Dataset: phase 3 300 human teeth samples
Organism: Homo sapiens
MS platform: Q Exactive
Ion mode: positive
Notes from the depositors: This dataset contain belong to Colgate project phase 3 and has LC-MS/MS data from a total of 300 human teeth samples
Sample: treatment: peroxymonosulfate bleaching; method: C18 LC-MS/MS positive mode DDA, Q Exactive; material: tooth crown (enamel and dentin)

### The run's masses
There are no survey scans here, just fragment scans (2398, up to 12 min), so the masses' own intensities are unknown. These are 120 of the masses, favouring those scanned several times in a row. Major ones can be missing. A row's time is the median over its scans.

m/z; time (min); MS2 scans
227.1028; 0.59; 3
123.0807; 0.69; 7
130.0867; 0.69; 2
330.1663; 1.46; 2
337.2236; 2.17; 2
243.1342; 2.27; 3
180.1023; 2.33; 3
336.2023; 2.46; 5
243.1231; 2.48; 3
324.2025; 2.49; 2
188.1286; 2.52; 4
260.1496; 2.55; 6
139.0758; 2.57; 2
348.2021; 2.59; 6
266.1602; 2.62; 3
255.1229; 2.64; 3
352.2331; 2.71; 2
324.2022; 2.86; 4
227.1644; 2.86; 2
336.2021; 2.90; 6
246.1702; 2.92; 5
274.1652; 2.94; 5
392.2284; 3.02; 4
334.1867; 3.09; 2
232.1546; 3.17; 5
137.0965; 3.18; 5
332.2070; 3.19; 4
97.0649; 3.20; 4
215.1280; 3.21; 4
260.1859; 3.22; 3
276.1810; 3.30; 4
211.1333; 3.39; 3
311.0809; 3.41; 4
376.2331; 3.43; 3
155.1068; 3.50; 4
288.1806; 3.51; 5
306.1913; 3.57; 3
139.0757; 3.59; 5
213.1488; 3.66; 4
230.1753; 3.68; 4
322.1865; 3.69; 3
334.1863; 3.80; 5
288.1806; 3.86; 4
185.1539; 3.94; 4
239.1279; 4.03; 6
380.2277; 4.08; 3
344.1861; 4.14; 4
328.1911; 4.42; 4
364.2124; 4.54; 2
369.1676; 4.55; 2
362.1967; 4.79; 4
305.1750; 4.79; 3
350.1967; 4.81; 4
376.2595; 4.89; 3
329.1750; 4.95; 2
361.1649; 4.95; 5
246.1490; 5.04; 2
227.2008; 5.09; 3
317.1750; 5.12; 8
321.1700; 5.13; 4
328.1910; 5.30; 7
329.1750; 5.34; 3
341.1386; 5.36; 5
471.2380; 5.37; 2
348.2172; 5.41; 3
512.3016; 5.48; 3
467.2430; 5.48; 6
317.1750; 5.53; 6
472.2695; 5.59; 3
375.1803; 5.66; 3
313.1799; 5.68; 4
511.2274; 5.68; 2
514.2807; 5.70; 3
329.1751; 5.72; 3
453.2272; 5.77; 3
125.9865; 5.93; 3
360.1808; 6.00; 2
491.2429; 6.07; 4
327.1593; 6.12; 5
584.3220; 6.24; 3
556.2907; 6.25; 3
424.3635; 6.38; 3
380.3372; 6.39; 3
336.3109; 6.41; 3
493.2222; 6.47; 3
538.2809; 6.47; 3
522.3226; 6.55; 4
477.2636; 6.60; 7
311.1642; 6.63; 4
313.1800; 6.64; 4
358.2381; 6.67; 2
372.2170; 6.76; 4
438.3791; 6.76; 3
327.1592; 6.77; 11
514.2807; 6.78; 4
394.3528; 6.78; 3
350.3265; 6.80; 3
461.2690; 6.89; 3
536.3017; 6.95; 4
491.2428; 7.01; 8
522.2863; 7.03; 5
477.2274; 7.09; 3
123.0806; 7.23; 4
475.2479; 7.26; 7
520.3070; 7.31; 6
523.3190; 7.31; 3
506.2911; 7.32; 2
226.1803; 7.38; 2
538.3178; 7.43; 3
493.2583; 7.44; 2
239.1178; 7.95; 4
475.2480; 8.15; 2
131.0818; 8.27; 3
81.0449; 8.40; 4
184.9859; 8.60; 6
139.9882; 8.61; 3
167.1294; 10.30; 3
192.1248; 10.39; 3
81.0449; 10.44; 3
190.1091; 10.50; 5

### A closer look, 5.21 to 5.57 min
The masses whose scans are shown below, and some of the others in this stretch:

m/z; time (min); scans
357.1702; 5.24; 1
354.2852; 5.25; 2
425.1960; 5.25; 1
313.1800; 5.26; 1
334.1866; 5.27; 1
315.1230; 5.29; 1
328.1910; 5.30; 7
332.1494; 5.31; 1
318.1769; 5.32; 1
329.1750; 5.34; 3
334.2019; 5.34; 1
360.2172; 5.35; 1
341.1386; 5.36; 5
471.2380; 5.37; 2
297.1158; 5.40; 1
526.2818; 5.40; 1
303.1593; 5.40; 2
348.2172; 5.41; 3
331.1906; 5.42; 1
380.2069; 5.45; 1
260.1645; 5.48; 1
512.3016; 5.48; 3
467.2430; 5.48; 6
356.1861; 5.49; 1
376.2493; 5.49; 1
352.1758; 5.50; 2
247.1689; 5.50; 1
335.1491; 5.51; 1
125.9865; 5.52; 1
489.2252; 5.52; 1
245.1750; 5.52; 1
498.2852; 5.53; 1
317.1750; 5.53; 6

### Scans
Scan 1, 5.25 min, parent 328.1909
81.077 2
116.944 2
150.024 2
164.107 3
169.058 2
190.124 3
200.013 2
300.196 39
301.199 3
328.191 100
Composition C20H26NO3+; not identified further. Confidence 0.99.
Peak formulas, by exact mass:
  164.107 C10H14NO+
  190.124 C12H16NO+
  300.196 C19H26NO2+
  328.191 C20H26NO3+ precursor

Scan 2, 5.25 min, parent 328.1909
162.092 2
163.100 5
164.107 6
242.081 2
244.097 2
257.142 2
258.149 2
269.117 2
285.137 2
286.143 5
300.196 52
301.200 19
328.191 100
Composition C20H26NO3+; not identified further. Confidence 0.99.
Peak formulas, by exact mass:
  164.107 C10H14NO+
  244.097 C14H14NO3+
  269.117 C17H17O3+
  300.196 C19H26NO2+
  328.191 C20H26NO3+ precursor

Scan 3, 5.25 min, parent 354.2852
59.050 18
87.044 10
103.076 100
C17H40NO6+; most likely C17H36O6 as [M+NH4]+. No structure assigned. Confidence 0.94. Likely class: Organooxygen compounds.
Structure candidates for C17H36O6 [M+NH4]+, most likely first:
  CCCCOCCOCCOCOCCOCCOCCCC (42%)
  not listed (58%)
Peak formulas, by exact mass:
  59.050 C3H7O+
  87.044 C4H7O2+
  103.076 C5H11O2+

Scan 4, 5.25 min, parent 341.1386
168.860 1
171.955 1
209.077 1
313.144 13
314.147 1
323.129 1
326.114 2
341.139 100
Best ion formula, uncertain: C20H21O5+. This scan alone may not settle the call. Confidence 0.85.
Peak formulas, by exact mass:
  313.144 C19H21O4+
  323.129 C20H19O4+
  341.139 C20H21O5+ precursor

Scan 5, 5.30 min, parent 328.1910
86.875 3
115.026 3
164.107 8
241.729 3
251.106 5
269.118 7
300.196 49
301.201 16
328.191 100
Composition C20H26NO3+; not identified further. Confidence 0.99.
Peak formulas, by exact mass:
  164.107 C10H14NO+
  251.106 C17H15O2+
  269.118 C17H17O3+
  300.196 C19H26NO2+
  328.191 C20H26NO3+ precursor

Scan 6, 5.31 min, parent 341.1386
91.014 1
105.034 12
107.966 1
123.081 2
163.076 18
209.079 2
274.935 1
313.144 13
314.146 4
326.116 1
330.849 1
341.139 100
Composition C20H21O5+; not identified further. Confidence 0.98.
Peak formulas, by exact mass:
  105.034 C7H5O+
  163.076 C10H11O2+
  313.144 C19H21O4+
  341.139 C20H21O5+ precursor

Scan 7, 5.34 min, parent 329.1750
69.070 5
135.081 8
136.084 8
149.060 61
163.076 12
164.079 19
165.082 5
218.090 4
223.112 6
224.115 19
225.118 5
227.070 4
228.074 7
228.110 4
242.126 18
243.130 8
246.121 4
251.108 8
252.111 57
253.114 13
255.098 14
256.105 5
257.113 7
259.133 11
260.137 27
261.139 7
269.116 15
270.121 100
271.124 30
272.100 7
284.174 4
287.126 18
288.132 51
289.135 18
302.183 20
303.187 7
Best ion formula, uncertain: C20H25O4+. Some main peaks are unassigned, so the spectrum may be mixed.

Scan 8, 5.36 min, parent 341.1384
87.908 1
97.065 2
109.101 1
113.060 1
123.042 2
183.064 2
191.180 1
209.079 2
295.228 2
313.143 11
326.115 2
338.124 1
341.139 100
Best ion formula, uncertain: C20H21O5+. This scan alone may not settle the call. Confidence 0.85.
Peak formulas, by exact mass:
  97.065 C6H9O+
  109.101 C8H13+
  113.060 C6H9O2+
  313.143 C19H21O4+
  326.115 C19H18O5+•
  341.139 C20H21O5+ precursor

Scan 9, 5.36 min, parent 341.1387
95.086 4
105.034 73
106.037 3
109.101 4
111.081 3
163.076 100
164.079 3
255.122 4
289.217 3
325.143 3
Composition C20H21O5+; not identified further. Confidence 0.99. Likely class: Benzene and substituted derivatives.
Peak formulas, by exact mass:
  95.086 C7H11+
  105.034 C7H5O+
  163.076 C10H11O2+

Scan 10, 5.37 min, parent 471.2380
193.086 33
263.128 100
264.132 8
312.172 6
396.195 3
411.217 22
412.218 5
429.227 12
Best ion formula, uncertain: C27H35O7+. Confidence 0.54.
Peak formulas, by exact mass:
  193.086 C11H13O3+
  263.128 C15H19O4+
  411.217 C25H31O5+
  429.227 C25H33O6+

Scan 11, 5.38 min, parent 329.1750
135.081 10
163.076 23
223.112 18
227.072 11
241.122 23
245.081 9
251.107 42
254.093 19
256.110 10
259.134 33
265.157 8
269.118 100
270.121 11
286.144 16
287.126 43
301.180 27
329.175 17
C20H25O4+; most likely C20H24O4 as [M+H]+. No structure assigned. Confidence 0.96.
Peak formulas, by exact mass:
  135.081 C9H11O+
  163.076 C10H11O2+
  223.112 C16H15O+
  245.081 C14H13O4+
  251.107 C17H15O2+
  254.093 C16H14O3+•
  259.134 C16H19O3+
  269.118 C17H17O3+
  301.180 C19H25O3+
  329.175 C20H25O4+ precursor

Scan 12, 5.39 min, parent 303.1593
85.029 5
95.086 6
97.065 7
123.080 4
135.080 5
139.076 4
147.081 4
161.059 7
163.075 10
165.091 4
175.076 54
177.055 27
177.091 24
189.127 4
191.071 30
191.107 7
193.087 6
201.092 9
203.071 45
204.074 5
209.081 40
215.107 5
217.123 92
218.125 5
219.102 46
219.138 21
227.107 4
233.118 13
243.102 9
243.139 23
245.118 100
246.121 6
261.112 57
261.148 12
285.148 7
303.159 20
Composition C18H23O4+; not identified further. Confidence 0.98.
Peak formulas, by exact mass:
  85.029 C4H5O2+
  95.086 C7H11+
  97.065 C6H9O+
  135.080 C9H11O+
  139.076 C8H11O2+
  147.081 C10H11O+
  161.059 C10H9O2+
  163.075 C10H11O2+
  165.091 C10H13O2+
  175.076 C11H11O2+
  177.055 C10H9O3+
  177.091 C11H13O2+
  189.127 C13H17O+
  191.071 C11H11O3+
  191.107 C12H15O2+
  193.087 C11H13O3+
  201.092 C13H13O2+
  203.071 C12H11O3+
  209.081 C11H13O4+
  215.107 C14H15O2+
  217.123 C14H17O2+
  219.102 C13H15O3+
  219.138 C14H19O2+
  227.107 C15H15O2+
  233.118 C14H17O3+
  243.102 C15H15O3+
  243.139 C16H19O2+
  245.118 C15H17O3+
  261.112 C15H17O4+
  261.148 C16H21O3+
  285.148 C18H21O3+
  303.159 C18H23O4+ precursor

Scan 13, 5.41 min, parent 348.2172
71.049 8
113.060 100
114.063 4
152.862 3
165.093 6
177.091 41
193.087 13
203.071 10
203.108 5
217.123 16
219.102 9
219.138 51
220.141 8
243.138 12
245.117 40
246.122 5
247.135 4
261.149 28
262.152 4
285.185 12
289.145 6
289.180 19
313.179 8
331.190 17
C20H30NO4+; most likely C20H26O4 as [M+NH4]+. No structure assigned. Confidence 0.99.
Peak formulas, by exact mass:
  71.049 C4H7O+
  113.060 C6H9O2+
  177.091 C11H13O2+
  193.087 C11H13O3+
  203.071 C12H11O3+
  203.108 C13H15O2+
  217.123 C14H17O2+
  219.102 C13H15O3+
  219.138 C14H19O2+
  243.138 C16H19O2+
  245.117 C15H17O3+
  261.149 C16H21O3+
  285.185 C19H25O2+
  289.145 C17H21O4+
  289.180 C18H25O3+
  331.190 C20H27O4+

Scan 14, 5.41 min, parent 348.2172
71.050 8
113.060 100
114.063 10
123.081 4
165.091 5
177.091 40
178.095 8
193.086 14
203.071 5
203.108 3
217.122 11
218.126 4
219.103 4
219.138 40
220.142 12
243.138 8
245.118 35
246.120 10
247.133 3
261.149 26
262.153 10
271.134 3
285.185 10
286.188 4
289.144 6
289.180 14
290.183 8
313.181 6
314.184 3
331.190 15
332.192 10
C20H30NO4+; most likely C20H26O4 as [M+NH4]+. No structure assigned. Confidence 0.99.
Peak formulas, by exact mass:
  71.050 C4H7O+
  113.060 C6H9O2+
  165.091 C10H13O2+
  177.091 C11H13O2+
  193.086 C11H13O3+
  203.071 C12H11O3+
  217.122 C14H17O2+
  219.138 C14H19O2+
  243.138 C16H19O2+
  245.118 C15H17O3+
  261.149 C16H21O3+
  285.185 C19H25O2+
  289.144 C17H21O4+
  289.180 C18H25O3+
  313.181 C20H25O3+
  331.190 C20H27O4+

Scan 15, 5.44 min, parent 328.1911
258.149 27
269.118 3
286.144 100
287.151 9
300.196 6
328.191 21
Composition C20H26NO3+; not identified further. Confidence 0.96.
Peak formulas, by exact mass:
  258.149 C16H20NO2+
  286.144 C17H20NO3+
  300.196 C19H26NO2+
  328.191 C20H26NO3+ precursor

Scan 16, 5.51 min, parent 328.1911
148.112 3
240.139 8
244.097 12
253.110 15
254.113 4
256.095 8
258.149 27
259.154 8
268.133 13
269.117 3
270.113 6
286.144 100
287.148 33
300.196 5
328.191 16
Composition C20H26NO3+; not identified further. Confidence 0.96.
Peak formulas, by exact mass:
  240.139 C16H18NO+
  244.097 C14H14NO3+
  253.110 C16H15NO2+•
  258.149 C16H20NO2+
  268.133 C17H18NO2+
  270.113 C16H16NO3+
  286.144 C17H20NO3+
  300.196 C19H26NO2+
  328.191 C20H26NO3+ precursor

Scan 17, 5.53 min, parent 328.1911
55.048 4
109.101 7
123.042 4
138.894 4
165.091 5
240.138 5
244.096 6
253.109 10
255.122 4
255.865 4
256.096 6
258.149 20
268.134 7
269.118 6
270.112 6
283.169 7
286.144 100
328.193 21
Composition C20H26NO3+; not identified further. Confidence 0.96.
Peak formulas, by exact mass:
  109.101 C8H13+
  165.091 C10H13O2+
  240.138 C16H18NO+
  258.149 C16H20NO2+
  268.134 C17H18NO2+
  269.118 C17H17O3+
  270.112 C16H16NO3+
  283.169 C19H23O2+
  286.144 C17H20NO3+
  328.193 C20H26NO3+ precursor

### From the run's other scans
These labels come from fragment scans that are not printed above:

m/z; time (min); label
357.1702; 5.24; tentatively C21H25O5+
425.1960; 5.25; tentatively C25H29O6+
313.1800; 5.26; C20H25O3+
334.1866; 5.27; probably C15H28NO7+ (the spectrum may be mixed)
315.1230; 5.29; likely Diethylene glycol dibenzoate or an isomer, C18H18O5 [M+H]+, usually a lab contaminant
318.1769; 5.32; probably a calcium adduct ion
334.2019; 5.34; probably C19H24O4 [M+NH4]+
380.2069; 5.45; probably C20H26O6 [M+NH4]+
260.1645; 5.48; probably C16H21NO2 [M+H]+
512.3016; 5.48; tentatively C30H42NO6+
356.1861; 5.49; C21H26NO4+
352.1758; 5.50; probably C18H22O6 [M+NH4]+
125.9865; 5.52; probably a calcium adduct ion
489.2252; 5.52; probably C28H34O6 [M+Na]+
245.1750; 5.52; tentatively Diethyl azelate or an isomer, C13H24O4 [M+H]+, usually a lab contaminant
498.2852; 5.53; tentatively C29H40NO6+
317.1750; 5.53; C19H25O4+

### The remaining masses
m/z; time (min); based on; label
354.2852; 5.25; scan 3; probably C17H36O6 [M+NH4]+
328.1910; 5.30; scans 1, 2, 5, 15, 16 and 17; C20H26NO3+
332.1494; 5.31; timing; probably [M+NH4]+ of the molecule that gives 315.1230 (likely Diethylene glycol dibenzoate or an isomer), usually a lab contaminant
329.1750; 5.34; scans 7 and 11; probably C20H24O4 [M+H]+
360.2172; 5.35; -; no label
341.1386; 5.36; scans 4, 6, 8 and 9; tentatively C20H21O5+
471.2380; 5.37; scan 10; tentatively C27H35O7+
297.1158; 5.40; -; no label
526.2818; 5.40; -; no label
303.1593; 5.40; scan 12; C18H23O4+
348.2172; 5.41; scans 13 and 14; probably C20H26O4 [M+NH4]+
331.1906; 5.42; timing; probably [M+H]+ of the molecule that gives 348.2172 (C20H26O4)
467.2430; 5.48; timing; probably [M+H]+ of the molecule that gives 489.2252 (C28H34O6)
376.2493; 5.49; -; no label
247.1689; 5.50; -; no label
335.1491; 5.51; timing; probably [M+H]+ of the molecule that gives 352.1758 (C18H22O6)

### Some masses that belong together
- At 5.29 min, 2 masses probably come from one molecule, likely Diethylene glycol dibenzoate or an isomer (C18H18O5), usually a lab contaminant: 315.1230 [M+H]+ and 332.1494 [M+NH4]+.
- At 5.41 min, 2 masses probably come from one molecule, C20H26O4: 348.2172 [M+NH4]+ and 331.1906 [M+H]+.
- At 5.50 min, 2 masses probably come from one molecule, C18H22O6: 352.1758 [M+NH4]+ and 335.1491 [M+H]+.
- At 5.52 min, 2 masses probably come from one molecule, C28H34O6: 489.2252 [M+Na]+ and 467.2430 [M+H]+.